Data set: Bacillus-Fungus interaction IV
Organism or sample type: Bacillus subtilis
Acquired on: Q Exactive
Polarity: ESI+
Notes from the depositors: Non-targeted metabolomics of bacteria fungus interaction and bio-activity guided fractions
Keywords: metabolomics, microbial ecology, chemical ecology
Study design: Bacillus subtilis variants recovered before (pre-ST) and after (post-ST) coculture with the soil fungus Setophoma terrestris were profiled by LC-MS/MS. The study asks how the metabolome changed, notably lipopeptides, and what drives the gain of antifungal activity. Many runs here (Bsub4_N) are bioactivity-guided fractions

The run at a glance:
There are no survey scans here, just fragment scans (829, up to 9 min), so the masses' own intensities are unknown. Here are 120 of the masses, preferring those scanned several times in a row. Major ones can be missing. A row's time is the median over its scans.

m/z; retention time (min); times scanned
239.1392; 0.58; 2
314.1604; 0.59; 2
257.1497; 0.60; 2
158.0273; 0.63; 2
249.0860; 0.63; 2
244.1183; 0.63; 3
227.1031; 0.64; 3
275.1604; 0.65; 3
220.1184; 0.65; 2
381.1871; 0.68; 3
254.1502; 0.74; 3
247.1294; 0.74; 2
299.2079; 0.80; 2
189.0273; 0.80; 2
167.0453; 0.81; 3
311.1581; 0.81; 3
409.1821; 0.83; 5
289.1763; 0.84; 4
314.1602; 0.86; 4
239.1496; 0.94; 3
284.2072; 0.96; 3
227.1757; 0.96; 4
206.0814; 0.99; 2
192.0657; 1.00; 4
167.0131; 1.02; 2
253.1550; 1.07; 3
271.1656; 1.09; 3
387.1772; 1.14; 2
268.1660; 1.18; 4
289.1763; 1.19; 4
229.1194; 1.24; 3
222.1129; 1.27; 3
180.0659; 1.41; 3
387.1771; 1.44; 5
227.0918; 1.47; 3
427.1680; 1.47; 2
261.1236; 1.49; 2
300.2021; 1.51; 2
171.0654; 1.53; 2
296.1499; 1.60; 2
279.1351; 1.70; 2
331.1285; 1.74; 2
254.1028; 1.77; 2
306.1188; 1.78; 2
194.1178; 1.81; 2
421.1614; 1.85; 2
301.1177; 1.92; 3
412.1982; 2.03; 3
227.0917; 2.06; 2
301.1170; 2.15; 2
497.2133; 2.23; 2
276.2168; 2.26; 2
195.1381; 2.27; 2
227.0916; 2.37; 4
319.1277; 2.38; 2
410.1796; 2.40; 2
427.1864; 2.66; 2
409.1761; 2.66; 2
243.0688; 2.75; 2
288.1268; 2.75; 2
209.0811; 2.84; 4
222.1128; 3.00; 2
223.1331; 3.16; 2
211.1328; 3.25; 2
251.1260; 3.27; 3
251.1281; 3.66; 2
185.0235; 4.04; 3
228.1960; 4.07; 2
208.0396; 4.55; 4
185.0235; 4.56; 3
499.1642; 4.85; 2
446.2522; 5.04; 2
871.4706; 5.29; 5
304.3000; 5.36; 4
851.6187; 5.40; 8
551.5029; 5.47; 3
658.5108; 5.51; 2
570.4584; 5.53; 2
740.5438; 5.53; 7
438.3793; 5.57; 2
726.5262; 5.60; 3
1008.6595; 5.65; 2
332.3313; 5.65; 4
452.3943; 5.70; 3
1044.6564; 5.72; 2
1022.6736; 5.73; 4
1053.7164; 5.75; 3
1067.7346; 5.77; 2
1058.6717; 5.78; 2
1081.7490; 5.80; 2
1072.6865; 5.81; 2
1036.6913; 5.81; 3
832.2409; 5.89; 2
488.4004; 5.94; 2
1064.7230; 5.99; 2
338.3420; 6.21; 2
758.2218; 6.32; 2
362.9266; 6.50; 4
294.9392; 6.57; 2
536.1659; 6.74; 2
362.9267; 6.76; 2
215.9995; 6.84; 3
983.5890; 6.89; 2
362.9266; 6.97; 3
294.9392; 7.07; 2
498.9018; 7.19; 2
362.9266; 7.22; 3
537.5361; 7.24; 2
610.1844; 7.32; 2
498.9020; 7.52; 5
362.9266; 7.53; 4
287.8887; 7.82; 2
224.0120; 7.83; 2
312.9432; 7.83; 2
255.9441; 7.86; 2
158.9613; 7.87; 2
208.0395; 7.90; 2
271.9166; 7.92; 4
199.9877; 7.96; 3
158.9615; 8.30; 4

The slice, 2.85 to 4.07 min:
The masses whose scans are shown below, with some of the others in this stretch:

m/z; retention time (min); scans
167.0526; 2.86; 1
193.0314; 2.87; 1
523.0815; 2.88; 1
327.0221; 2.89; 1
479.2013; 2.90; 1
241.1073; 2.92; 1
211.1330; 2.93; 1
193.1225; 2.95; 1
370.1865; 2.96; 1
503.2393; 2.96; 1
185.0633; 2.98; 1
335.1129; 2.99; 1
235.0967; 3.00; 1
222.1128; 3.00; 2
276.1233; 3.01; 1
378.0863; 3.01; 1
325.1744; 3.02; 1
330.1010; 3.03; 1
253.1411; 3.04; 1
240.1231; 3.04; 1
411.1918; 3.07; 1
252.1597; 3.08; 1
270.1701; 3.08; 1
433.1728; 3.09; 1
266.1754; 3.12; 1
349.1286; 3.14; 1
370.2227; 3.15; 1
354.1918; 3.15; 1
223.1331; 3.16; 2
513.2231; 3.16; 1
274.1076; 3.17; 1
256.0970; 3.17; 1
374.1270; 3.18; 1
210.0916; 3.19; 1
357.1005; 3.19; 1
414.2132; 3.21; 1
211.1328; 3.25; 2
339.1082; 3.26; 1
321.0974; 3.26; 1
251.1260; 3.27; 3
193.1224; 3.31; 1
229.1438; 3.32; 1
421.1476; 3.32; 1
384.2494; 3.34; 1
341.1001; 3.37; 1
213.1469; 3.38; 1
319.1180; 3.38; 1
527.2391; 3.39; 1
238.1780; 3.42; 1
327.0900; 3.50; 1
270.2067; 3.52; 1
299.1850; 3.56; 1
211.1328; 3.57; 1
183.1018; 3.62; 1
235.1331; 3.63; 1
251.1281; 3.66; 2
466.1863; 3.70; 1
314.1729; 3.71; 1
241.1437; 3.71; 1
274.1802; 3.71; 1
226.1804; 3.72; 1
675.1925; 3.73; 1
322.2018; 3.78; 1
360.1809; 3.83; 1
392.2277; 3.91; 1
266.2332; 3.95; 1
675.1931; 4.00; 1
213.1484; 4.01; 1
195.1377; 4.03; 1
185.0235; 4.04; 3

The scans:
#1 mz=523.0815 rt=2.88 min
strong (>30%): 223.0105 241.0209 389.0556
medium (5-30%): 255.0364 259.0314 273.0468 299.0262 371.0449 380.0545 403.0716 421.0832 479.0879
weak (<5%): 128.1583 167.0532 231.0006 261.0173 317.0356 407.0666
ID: No confident match or formula.

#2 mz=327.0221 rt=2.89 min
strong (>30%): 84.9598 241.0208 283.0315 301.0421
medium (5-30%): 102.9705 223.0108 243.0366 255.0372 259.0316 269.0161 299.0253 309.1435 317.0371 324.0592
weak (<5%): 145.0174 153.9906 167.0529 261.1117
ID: Likely metal adduct ion.

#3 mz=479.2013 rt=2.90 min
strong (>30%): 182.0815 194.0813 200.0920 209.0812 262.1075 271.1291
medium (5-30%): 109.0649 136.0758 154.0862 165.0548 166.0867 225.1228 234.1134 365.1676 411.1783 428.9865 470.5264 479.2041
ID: By mass alone: 166.0867 C9H12NO2+, 154.0862 C8H12NO2+, 136.0758 C8H10NO+, 109.0649 C7H9O+. Commonly read as 136.0758 (tyrosine immonium), though other structures fit.

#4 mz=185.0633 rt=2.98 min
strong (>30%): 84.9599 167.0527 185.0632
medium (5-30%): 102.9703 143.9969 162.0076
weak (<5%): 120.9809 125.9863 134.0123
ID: Tentative composition C9H13O2S+. This ion alone may not settle the call.

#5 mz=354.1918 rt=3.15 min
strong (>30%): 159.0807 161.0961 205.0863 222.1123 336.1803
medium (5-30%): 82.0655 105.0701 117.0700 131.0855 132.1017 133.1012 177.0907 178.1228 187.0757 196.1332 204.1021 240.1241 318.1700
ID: Likely formula C18H27NO6 ([M+H]+, ion C18H28NO6+).
Annotated peaks: 82.0655 C5H8N+; 105.0701 C8H9+; 117.0700 C9H9+; 131.0855 C10H11+; 132.1017 C6H14NO2+; 133.1012 C10H13+; 159.0807 C11H11O+; 161.0961 C11H13O+; 177.0907 C11H13O2+; 178.1228 C11H16NO+; 187.0757 C12H11O2+; 196.1332 C11H18NO2+; 204.1021 C12H14NO2+; 205.0863 C12H13O3+; 222.1123 C12H16NO3+; 240.1241 C12H18NO4+; 318.1700 C18H24NO4+ loss of 2 H2O; 336.1803 C18H26NO5+ loss of H2O

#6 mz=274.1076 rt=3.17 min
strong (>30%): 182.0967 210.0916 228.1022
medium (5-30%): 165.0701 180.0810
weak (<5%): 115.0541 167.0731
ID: Likely formula C15H15NO4 ([M+H]+, ion C15H16NO4+).
Annotated peaks: 165.0701 C13H9+; 180.0810 C13H10N+ loss of C2H6O4; 182.0967 C13H12N+ loss of C2H4O4; 210.0916 C14H12NO+ loss of CH2O2 + H2O; 228.1022 C14H14NO2+ loss of CH2O2

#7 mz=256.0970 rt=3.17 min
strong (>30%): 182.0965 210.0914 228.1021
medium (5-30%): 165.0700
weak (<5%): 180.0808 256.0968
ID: Comes out with scan 6, and together they fit one molecule, C15H15NO4, as [M+H]+ there and [M+H-H2O]+ here. So this ion is probably C15H14NO3+.
Annotated peaks: 165.0700 C13H9+ loss of C2H5NO3; 180.0808 C13H10N+ loss of C2H4O3; 182.0965 C13H12N+ loss of C2H2O3; 210.0914 C14H12NO+ loss of CH2O2; 228.1021 C14H14NO2+ loss of CO; 256.0968 precursor
Structure candidates for C15H13NO3 [M+H]+, most likely first: O=Cc1ccc2n1C(Cc1ccccc1)C(=O)OC2 (31%); not listed (69%)

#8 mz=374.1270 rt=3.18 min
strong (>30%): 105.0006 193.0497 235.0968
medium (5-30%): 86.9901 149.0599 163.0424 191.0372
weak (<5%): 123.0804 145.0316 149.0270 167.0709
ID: Composition C16H24NO7S+; not identified further.
Annotated peaks: 86.9901 C3H3OS+; 105.0006 C3H5O2S+; 149.0599 C9H9O2+; 163.0424 C6H11O3S+; 191.0372 C7H11O4S+; 193.0497 C10H9O4+; 235.0968 C13H15O4+

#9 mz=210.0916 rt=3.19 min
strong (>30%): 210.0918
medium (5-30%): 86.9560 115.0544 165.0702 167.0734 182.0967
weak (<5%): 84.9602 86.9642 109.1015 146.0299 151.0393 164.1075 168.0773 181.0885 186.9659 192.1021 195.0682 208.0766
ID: Composition C14H12NO+; not identified further.
Annotated peaks: 115.0544 C9H7+ loss of C5H5NO; 165.0702 C13H9+ loss of CH3NO; 167.0734 C12H9N+•; 182.0967 C13H12N+ loss of CO; 195.0682 C13H9NO+•; 210.0918 precursor

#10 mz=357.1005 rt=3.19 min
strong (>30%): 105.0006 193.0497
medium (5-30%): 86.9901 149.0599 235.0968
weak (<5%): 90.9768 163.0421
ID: Likely formula C16H20O7S ([M+H]+, ion C16H21O7S+).
Annotated peaks: 86.9901 C3H3OS+; 105.0006 C3H5O2S+; 149.0599 C9H9O2+; 163.0421 C6H11O3S+; 193.0497 C10H9O4+; 235.0968 C13H15O4+
Structure candidates for C16H20O7S [M+H]+, most likely first: COc1cc(C(=O)O)cc(C)c1C(=O)CC(C)SCC(O)C(=O)O (in silico) (16%); COc1cc(O)c(CCSCC(O)C(=O)O)c2c1C(=O)CC(C)O2 (4%); not listed (80%)

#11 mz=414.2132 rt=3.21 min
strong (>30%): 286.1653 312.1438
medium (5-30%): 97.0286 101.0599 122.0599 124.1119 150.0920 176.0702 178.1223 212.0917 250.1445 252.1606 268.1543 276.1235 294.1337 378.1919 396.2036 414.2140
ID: Tentative composition C20H32NO8+.
Annotated peaks: 97.0286 C5H5O2+; 101.0599 C5H9O2+; 122.0599 C7H8NO+; 124.1119 C8H14N+; 150.0920 C9H12NO+; 176.0702 C10H10NO2+; 178.1223 C11H16NO+; 212.0917 C10H14NO4+; 250.1445 C14H20NO3+; 252.1606 C14H22NO3+; 268.1543 C14H22NO4+; 286.1653 C14H24NO5+; 294.1337 C15H20NO5+; 312.1438 C15H22NO6+; 378.1919 C20H28NO6+ loss of 2 H2O; 396.2036 C20H30NO7+ loss of H2O; 414.2140 precursor

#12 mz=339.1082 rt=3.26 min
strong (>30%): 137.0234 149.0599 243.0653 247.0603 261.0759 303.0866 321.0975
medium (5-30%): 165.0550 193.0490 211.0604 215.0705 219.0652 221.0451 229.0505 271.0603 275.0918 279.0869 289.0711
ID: Composition C16H19O8+; not identified further.
Annotated peaks: 137.0234 C7H5O3+; 149.0599 C9H9O2+; 165.0550 C9H9O3+; 193.0490 C10H9O4+; 211.0604 C10H11O5+; 215.0705 C13H11O3+; 219.0652 C12H11O4+; 221.0451 C11H9O5+; 229.0505 C13H9O4+; 243.0653 C14H11O4+; 247.0603 C13H11O5+ loss of C3H8O3; 261.0759 C14H13O5+ loss of C2H6O3; 271.0603 C15H11O5+; 275.0918 C15H15O5+ loss of CH2O2 + H2O; 279.0869 C14H15O6+ loss of C2H4O2; 289.0711 C15H13O6+; 303.0866 C16H15O6+ loss of 2 H2O; 321.0975 C16H17O7+ loss of H2O

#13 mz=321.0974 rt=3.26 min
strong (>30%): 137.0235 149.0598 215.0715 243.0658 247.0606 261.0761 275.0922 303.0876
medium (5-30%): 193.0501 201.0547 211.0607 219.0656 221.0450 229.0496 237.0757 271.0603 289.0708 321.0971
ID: Composition C16H17O7+; not identified further. Class: Benzopyrans.
Annotated peaks: 137.0235 C7H5O3+; 149.0598 C9H9O2+; 193.0501 C10H9O4+; 201.0547 C12H9O3+; 211.0607 C10H11O5+; 215.0715 C13H11O3+; 219.0656 C12H11O4+; 221.0450 C11H9O5+; 229.0496 C13H9O4+ loss of C3H8O3; 237.0757 C12H13O5+ loss of C4H4O2; 243.0658 C14H11O4+ loss of C2H6O3; 247.0606 C13H11O5+ loss of C3H6O2; 261.0761 C14H13O5+ loss of C2H4O2; 271.0603 C15H11O5+; 275.0922 C15H15O5+ loss of CH2O2; 289.0708 C15H13O6+ loss of CH4O; 303.0876 C16H15O6+ loss of H2O; 321.0971 precursor

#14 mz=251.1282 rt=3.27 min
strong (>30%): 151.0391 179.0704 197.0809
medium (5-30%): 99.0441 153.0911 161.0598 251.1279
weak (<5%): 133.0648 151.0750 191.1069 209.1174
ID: Likely formula C14H18O4 ([M+H]+, ion C14H19O4+).
Annotated peaks: 99.0441 C5H7O2+; 151.0391 C8H7O3+; 151.0750 C9H11O2+; 153.0911 C9H13O2+ loss of C5H6O2; 161.0598 C10H9O2+ loss of C4H10O2; 179.0704 C10H11O3+ loss of C4H8O; 197.0809 C10H13O4+ loss of C4H6; 209.1174 C12H17O3+ loss of C2H2O; 251.1279 precursor

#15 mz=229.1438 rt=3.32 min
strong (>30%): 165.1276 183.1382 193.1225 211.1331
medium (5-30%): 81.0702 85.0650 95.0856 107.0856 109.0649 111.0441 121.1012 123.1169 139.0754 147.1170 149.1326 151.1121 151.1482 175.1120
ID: Likely formula C12H20O4 ([M+H]+, ion C12H21O4+).
Annotated peaks: 81.0702 C6H9+; 85.0650 C5H9O+; 95.0856 C7H11+; 107.0856 C8H11+; 109.0649 C7H9O+; 111.0441 C6H7O2+; 121.1012 C9H13+; 123.1169 C9H15+; 139.0754 C8H11O2+ loss of C4H10O2; 147.1170 C11H15+; 149.1326 C11H17+ loss of CH4O4; 151.1121 C10H15O+ loss of C2H6O3; 151.1482 C11H19+ loss of CH2O4; 165.1276 C11H17O+ loss of CH2O2 + H2O; 175.1120 C12H15O+ loss of 3 H2O; 183.1382 C11H19O2+ loss of CH2O2; 193.1225 C12H17O2+ loss of 2 H2O; 211.1331 C12H19O3+ loss of H2O

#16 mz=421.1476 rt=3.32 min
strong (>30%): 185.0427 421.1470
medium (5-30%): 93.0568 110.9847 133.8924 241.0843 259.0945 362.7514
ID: Composition C19H26NaO9+; not identified further.
Annotated peaks: 185.0427 C6H10NaO5+; 241.0843 C13H14NaO3+; 259.0945 C13H16NaO4+; 421.1470 precursor
Structure candidates for C19H26O9 [M+Na]+, most likely first: COc1cc2c(cc1C(=O)OC1OC(CO)C(O)C(O)C1O)CCC(C)(C)O2 (14%); COc1cc(C=CC(=O)CC2OC(CO)C(O)C(O)C2O)cc(OC)c1OC (8%); not listed (78%)

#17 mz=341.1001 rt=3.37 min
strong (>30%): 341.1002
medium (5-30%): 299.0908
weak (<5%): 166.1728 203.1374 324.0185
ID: Tentative composition C17H18NaO6+.
Annotated peaks: 299.0908 C17H15O5+; 341.1002 precursor

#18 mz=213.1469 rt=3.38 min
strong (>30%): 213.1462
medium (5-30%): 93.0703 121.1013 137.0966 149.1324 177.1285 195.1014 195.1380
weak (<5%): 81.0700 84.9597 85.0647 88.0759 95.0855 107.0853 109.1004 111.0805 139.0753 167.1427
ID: By mass alone: 149.1324 C11H17+, 137.0966 C9H13O+, 121.1013 C9H13+, 111.0805 C7H11O+, 107.0853 C8H11+, 95.0855 C7H11+, 85.0647 C5H9O+, 81.0700 C6H9+.

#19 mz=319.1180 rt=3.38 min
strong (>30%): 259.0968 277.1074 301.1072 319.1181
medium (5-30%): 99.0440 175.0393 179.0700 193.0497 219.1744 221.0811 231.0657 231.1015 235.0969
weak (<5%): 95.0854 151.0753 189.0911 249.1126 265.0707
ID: Likely formula C17H18O6 ([M+H]+, ion C17H19O6+).
Annotated peaks: 95.0854 C7H11+; 99.0440 C5H7O2+; 151.0753 C9H11O2+; 175.0393 C10H7O3+; 179.0700 C10H11O3+; 189.0911 C12H13O2+; 193.0497 C10H9O4+; 221.0811 C12H13O4+ loss of C5H6O2; 231.0657 C13H11O4+ loss of C4H8O2; 231.1015 C14H15O3+ loss of C3H4O3; 235.0969 C13H15O4+ loss of C4H4O2; 259.0968 C15H15O4+ loss of C2H4O2; 265.0707 C13H13O6+ loss of C4H6; 277.1074 C15H17O5+ loss of C2H2O; 301.1072 C17H17O5+ loss of H2O; 319.1181 precursor

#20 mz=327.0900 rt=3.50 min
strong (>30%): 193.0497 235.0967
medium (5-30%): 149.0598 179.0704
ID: Likely formula C15H18O6S ([M+H]+, ion C15H19O6S+).
Annotated peaks: 149.0598 C9H9O2+; 179.0704 C10H11O3+; 193.0497 C10H9O4+; 235.0967 C13H15O4+ loss of C2H4O2S

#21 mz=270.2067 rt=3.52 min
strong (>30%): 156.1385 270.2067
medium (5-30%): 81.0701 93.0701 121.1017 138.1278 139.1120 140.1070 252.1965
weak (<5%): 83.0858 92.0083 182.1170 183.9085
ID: Likely formula C15H27NO3 ([M+H]+, ion C15H28NO3+).
Annotated peaks: 81.0701 C6H9+; 83.0858 C6H11+; 93.0701 C7H9+; 121.1017 C9H13+; 138.1278 C9H16N+; 139.1120 C9H15O+; 140.1070 C8H14NO+; 156.1385 C9H18NO+; 182.1170 C10H16NO2+ loss of C5H12O; 252.1965 C15H26NO2+ loss of H2O; 270.2067 precursor

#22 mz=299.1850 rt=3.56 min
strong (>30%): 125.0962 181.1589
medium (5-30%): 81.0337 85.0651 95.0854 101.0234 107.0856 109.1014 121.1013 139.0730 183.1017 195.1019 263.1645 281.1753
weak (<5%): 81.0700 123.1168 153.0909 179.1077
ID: Composition C16H27O5+; not identified further.
Annotated peaks: 81.0337 C5H5O+; 81.0700 C6H9+; 85.0651 C5H9O+; 95.0854 C7H11+; 101.0234 C4H5O3+; 107.0856 C8H11+; 109.1014 C8H13+; 121.1013 C9H13+; 125.0962 C8H13O+; 181.1589 C12H21O+; 183.1017 C10H15O3+; 195.1019 C11H15O3+; 263.1645 C16H23O3+ loss of 2 H2O; 281.1753 C16H25O4+ loss of H2O

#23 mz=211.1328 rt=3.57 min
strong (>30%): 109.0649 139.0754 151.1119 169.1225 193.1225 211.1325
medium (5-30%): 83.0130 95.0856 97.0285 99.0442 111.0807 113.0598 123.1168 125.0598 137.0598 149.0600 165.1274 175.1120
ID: Likely formula C12H18O3 ([M+H]+, ion C12H19O3+).
Annotated peaks: 83.0130 C4H3O2+; 95.0856 C7H11+; 97.0285 C5H5O2+; 99.0442 C5H7O2+; 109.0649 C7H9O+; 111.0807 C7H11O+; 113.0598 C6H9O2+ loss of C6H10O; 123.1168 C9H15+ loss of C3H4O3; 125.0598 C7H9O2+ loss of C5H10O; 137.0598 C8H9O2+ loss of C4H10O; 139.0754 C8H11O2+ loss of C4H8O; 149.0600 C9H9O2+; 151.1119 C10H15O+ loss of C2H4O2; 165.1274 C11H17O+ loss of CH2O2; 169.1225 C10H17O2+ loss of C2H2O; 175.1120 C12H15O+ loss of 2 H2O; 193.1225 C12H17O2+ loss of H2O; 211.1325 precursor
Structure candidates for C12H18O3 [M+H]+, most likely first: 2-acetyl-2-butylcyclohexane-1,4-dione, CCCCC1(C(C)=O)CC(=O)CCC1=O (5%); 2-acetyl-3-butylcyclohexane-1,4-dione, CCCCC1C(=O)CCC(=O)C1C(C)=O (5%); not listed (90%)

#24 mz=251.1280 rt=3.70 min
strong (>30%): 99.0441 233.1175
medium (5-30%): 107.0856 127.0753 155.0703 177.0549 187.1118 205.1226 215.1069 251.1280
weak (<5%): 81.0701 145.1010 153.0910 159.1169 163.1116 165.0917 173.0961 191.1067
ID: C14H18O4, [M+H]+: Hydroxy-spiciferinone or an isomer (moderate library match). CCC1(C)C(=O)C=C2C(C)=C(C)OCC2(O)C1=O.
Annotated peaks: 99.0441 C5H7O2+; 107.0856 C8H11+; 127.0753 C7H11O2+; 145.1010 C11H13+; 153.0910 C9H13O2+ loss of C5H6O2; 155.0703 C8H11O3+ loss of C6H8O; 159.1169 C12H15+ loss of C2H4O4; 163.1116 C11H15O+ loss of C3H4O3; 165.0917 C10H13O2+ loss of C4H6O2; 173.0961 C12H13O+ loss of C2H6O3; 177.0549 C10H9O3+ loss of C4H10O; 187.1118 C13H15O+ loss of CH2O2 + H2O; 191.1067 C12H15O2+ loss of C2H4O2; 205.1226 C13H17O2+ loss of CH2O2; 215.1069 C14H15O2+ loss of 2 H2O; 233.1175 C14H17O3+ loss of H2O; 251.1280 precursor

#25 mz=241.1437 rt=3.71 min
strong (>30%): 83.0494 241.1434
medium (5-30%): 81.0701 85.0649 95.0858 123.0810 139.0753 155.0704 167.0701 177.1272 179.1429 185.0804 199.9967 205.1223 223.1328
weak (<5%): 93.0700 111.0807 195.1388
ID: Likely formula C13H20O4 ([M+H]+, ion C13H21O4+).
Annotated peaks: 81.0701 C6H9+; 83.0494 C5H7O+; 85.0649 C5H9O+; 93.0700 C7H9+; 95.0858 C7H11+; 111.0807 C7H11O+; 123.0810 C8H11O+; 139.0753 C8H11O2+; 155.0704 C8H11O3+ loss of C5H10O; 167.0701 C9H11O3+ loss of C4H10O; 177.1272 C12H17O+ loss of CH2O2 + H2O; 179.1429 C12H19O+ loss of CH2O3; 185.0804 C9H13O4+ loss of C4H8; 195.1388 C12H19O2+ loss of CH2O2; 205.1223 C13H17O2+ loss of 2 H2O; 223.1328 C13H19O3+ loss of H2O; 241.1434 precursor

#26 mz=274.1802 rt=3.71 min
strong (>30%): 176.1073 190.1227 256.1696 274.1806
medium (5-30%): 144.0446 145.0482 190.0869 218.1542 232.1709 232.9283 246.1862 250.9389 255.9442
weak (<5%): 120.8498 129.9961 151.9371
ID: Composition C17H24NO2+; not identified further.
Annotated peaks: 144.0446 C9H6NO+; 176.1073 C11H14NO+ loss of C6H10O; 190.0869 C11H12NO2+ loss of C6H12; 190.1227 C12H16NO+ loss of C5H8O; 218.1542 C14H20NO+ loss of C3H4O; 246.1862 C16H24NO+ loss of CO; 256.1696 C17H22NO+ loss of H2O; 274.1806 precursor

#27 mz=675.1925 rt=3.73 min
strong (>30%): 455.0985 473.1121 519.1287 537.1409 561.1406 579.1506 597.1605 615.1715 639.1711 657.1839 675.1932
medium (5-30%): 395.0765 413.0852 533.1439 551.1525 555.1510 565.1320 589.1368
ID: Likely formula C32H34O16 ([M+H]+, ion C32H35O16+).
Annotated peaks: 395.0765 C21H15O8+; 455.0985 C23H19O10+; 533.1439 C29H25O10+; 537.1409 C28H25O11+; 555.1510 C28H27O12+; 561.1406 C30H25O11+; 579.1506 C30H27O12+; 589.1368 C31H25O12+; 597.1605 C30H29O13+ loss of C2H6O3; 615.1715 C30H31O14+ loss of C2H4O2; 639.1711 C32H31O14+ loss of 2 H2O; 657.1839 C32H33O15+ loss of H2O; 675.1932 precursor
Structure candidates for C32H34O16 [M+H]+, most likely first: COC(=O)C1(C(O)C(C)CC(=O)O)CC(=O)c2c(ccc(-c3ccc(O)c4c3OC(C(=O)OC)(C(O)C(C)CC(=O)O)CC4=O)c2O)O1 (12%); COC(=O)C1(C(O)C(C)CC(=O)O)CC(=O)c2c(ccc(-c3ccc4c(c3O)C(=O)CC(C(=O)OC)(C(O)C(C)CC(=O)O)O4)c2O)O1 (9%); COC(=O)C12Oc3ccc(-c4ccc5c(c4O)C(=O)C4(O)C(O)CC(C)C(O)C4(C(=O)OC)O5)c(O)c3C(=O)C1(O)C(O)CC(C)C2O (6%); not listed (73%)

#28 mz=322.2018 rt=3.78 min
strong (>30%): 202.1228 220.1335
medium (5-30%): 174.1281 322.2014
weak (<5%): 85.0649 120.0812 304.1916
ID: Likely formula C18H27NO4 ([M+H]+, ion C18H28NO4+).
Annotated peaks: 85.0649 C5H9O+; 174.1281 C12H16N+; 202.1228 C13H16NO+; 220.1335 C13H18NO2+; 322.2014 precursor

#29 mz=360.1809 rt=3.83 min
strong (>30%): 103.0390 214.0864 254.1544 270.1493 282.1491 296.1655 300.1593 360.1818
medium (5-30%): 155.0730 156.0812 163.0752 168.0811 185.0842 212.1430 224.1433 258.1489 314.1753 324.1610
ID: Likely formula C20H25NO5 ([M+H]+, ion C20H26NO5+).
Annotated peaks: 103.0390 C4H7O3+; 155.0730 C11H9N+•; 156.0812 C11H10N+; 163.0752 C10H11O2+; 168.0811 C12H10N+; 185.0842 C12H11NO+•; 212.1430 C15H18N+; 214.0864 C13H12NO2+; 224.1433 C16H18N+; 254.1544 C17H20NO+; 258.1489 C16H20NO2+; 270.1493 C17H20NO2+ loss of C3H6O3; 282.1491 C18H20NO2+ loss of C2H6O3; 296.1655 C19H22NO2+ loss of CH2O2 + H2O; 300.1593 C18H22NO3+ loss of C2H4O2; 314.1753 C19H24NO3+ loss of CH2O2; 324.1610 C20H22NO3+ loss of 2 H2O; 360.1818 precursor

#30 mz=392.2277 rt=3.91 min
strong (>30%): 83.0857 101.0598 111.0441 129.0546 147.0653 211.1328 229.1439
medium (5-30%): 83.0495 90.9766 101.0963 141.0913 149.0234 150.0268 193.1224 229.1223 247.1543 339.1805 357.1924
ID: Likely formula C18H30O8 ([M+NH4]+, ion C18H34NO8+).
Annotated peaks: 83.0495 C5H7O+; 83.0857 C6H11+; 101.0598 C5H9O2+; 101.0963 C6H13O+; 111.0441 C6H7O2+; 129.0546 C6H9O3+; 141.0913 C8H13O2+; 147.0653 C6H11O4+; 149.0234 C8H5O3+; 193.1224 C12H17O2+; 211.1328 C12H19O3+; 229.1223 C15H17O2+; 229.1439 C12H21O4+; 247.1543 C12H23O5+; 339.1805 C18H27O6+ loss of 2 H2O + NH3; 357.1924 C18H29O7+ loss of H2O + NH3
Structure candidates for C18H30O8 [M+NH4]+, most likely first: 6-[6-(5-carboxypentanoyloxy)hexoxy]-6-oxohexanoic acid, O=C(O)CCCCC(=O)OCCCCCCOC(=O)CCCCC(=O)O (16%); 6-[4-(5-carboxypentanoyloxy)hexoxy]-6-oxohexanoic acid, CCC(CCCOC(=O)CCCCC(=O)O)OC(=O)CCCCC(=O)O (4%); CC(CCCOC(=O)CCCCC(=O)O)COC(=O)CCCCC(=O)O (4%); 6-[5-(5-carboxypentanoyloxy)hexoxy]-6-oxohexanoic acid, CC(CCCCOC(=O)CCCCC(=O)O)OC(=O)CCCCC(=O)O (4%); CC(CCOC(=O)CCCCC(=O)O)CCOC(=O)CCCCC(=O)O (3%); not listed (69%)

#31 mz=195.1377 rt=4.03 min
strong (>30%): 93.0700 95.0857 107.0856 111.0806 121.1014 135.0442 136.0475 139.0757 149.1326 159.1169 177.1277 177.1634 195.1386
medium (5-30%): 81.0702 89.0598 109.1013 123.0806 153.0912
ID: Likely formula C12H18O2 ([M+H]+, ion C12H19O2+).
Annotated peaks: 81.0702 C6H9+; 93.0700 C7H9+; 95.0857 C7H11+; 107.0856 C8H11+ loss of C4H8O2; 109.1013 C8H13+ loss of C4H6O2; 111.0806 C7H11O+ loss of C5H8O; 121.1014 C9H13+ loss of C3H6O2; 123.0806 C8H11O+ loss of C4H8O; 139.0757 C8H11O2+ loss of C4H8; 149.1326 C11H17+ loss of CH2O2; 153.0912 C9H13O2+ loss of C3H6; 159.1169 C12H15+ loss of 2 H2O; 177.1277 C12H17O+ loss of H2O; 195.1386 precursor

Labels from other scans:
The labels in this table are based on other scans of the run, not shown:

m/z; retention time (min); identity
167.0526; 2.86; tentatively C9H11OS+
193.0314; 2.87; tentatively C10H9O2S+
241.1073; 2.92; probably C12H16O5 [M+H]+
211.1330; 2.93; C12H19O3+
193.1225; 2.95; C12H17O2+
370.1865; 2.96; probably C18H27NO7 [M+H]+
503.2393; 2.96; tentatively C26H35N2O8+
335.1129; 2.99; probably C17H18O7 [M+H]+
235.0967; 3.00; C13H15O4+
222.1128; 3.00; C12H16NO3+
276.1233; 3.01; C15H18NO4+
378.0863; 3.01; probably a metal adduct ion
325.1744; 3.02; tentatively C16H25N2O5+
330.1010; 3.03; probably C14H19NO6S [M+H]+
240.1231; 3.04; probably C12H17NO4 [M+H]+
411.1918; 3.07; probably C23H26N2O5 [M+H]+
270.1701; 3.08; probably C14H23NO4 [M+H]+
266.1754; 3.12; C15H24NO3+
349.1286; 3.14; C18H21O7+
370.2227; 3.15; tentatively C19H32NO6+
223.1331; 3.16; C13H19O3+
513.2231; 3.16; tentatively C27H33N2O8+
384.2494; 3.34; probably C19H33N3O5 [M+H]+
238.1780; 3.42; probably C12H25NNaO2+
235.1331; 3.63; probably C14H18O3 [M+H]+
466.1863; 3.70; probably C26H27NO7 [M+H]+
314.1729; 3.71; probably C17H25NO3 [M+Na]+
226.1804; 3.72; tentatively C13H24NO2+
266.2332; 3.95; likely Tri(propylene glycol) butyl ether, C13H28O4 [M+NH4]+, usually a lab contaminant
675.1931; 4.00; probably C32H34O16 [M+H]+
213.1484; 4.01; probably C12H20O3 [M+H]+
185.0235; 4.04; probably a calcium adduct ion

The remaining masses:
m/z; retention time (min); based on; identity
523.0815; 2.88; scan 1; not assigned
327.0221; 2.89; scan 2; probably a metal adduct ion
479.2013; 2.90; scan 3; not assigned
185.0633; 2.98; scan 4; tentatively C9H13O2S+
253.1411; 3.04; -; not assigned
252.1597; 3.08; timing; probably [M+H-H2O]+ of the molecule that gives 270.1701 (C14H23NO4)
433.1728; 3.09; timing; probably [M+Na]+ of the molecule that gives 411.1918 (C23H26N2O5)
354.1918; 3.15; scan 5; probably C18H27NO6 [M+H]+
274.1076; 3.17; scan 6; probably C15H15NO4 [M+H]+
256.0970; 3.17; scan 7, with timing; probably [M+H-H2O]+ of the molecule that gives 274.1076 (C15H15NO4)
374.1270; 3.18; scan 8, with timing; probably [M+NH4]+ of the molecule that gives 357.1005 (C16H20O7S)
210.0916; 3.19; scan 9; C14H12NO+
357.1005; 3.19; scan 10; probably C16H20O7S [M+H]+
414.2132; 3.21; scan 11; tentatively C20H32NO8+
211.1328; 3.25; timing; probably [M+H-H2O]+ of the molecule that gives 229.1438 (C12H20O4)
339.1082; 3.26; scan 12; C16H19O8+
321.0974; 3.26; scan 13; C16H17O7+
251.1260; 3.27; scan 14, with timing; probably C14H18O4 [M+H]+, though it may just be [M+Na]+ of the molecule that gives 229.1438 (C12H20O4)
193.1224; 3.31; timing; probably [M+H-2H2O]+ of the molecule that gives 229.1438 (C12H20O4)
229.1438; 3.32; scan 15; probably C12H20O4 [M+H]+
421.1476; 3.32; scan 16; C19H26NaO9+
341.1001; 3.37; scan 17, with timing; probably [M+Na]+ of the molecule that gives 319.1180 (C17H18O6)
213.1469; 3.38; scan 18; not assigned
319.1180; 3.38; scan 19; probably C17H18O6 [M+H]+
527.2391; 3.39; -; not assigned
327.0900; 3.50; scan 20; probably C15H18O6S [M+H]+
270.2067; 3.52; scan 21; probably C15H27NO3 [M+H]+
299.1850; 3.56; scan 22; C16H27O5+
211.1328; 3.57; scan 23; probably C12H18O3 [M+H]+
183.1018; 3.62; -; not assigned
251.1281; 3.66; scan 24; tentatively Hydroxy-spiciferinone or an isomer, C14H18O4 [M+H]+
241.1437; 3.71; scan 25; probably C13H20O4 [M+H]+
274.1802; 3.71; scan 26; C17H24NO2+
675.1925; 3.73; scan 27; probably C32H34O16 [M+H]+
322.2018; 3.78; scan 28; probably C18H27NO4 [M+H]+
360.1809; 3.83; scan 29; probably C20H25NO5 [M+H]+
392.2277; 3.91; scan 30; probably C18H30O8 [M+NH4]+
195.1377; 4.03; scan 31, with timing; probably [M+H-H2O]+ of the molecule that gives 213.1484 (C12H20O3)

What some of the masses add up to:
- At 3.07 min, 2 masses probably come from one molecule, C23H26N2O5: 411.1918 [M+H]+ and 433.1728 [M+Na]+.
- At 3.08 min, 2 masses probably come from one molecule, C14H23NO4: 270.1701 [M+H]+ and 252.1597 [M+H-H2O]+.
- At 3.17 min, 2 masses probably come from one molecule, C15H15NO4: 274.1076 [M+H]+ and 256.0970 [M+H-H2O]+.
- At 3.19 min, 2 masses probably come from one molecule, C16H20O7S: 357.1005 [M+H]+ and 374.1270 [M+NH4]+.
- At 3.32 min, 3 masses probably come from one molecule, C12H20O4: 229.1438 [M+H]+, 211.1328 [M+H-H2O]+ and 193.1224 [M+H-2H2O]+.
- At 3.38 min, 2 masses probably come from one molecule, C17H18O6: 319.1180 [M+H]+ and 341.1001 [M+Na]+.
- At 4.01 min, 2 masses probably come from one molecule, C12H20O3: 213.1484 [M+H]+ and 195.1377 [M+H-H2O]+.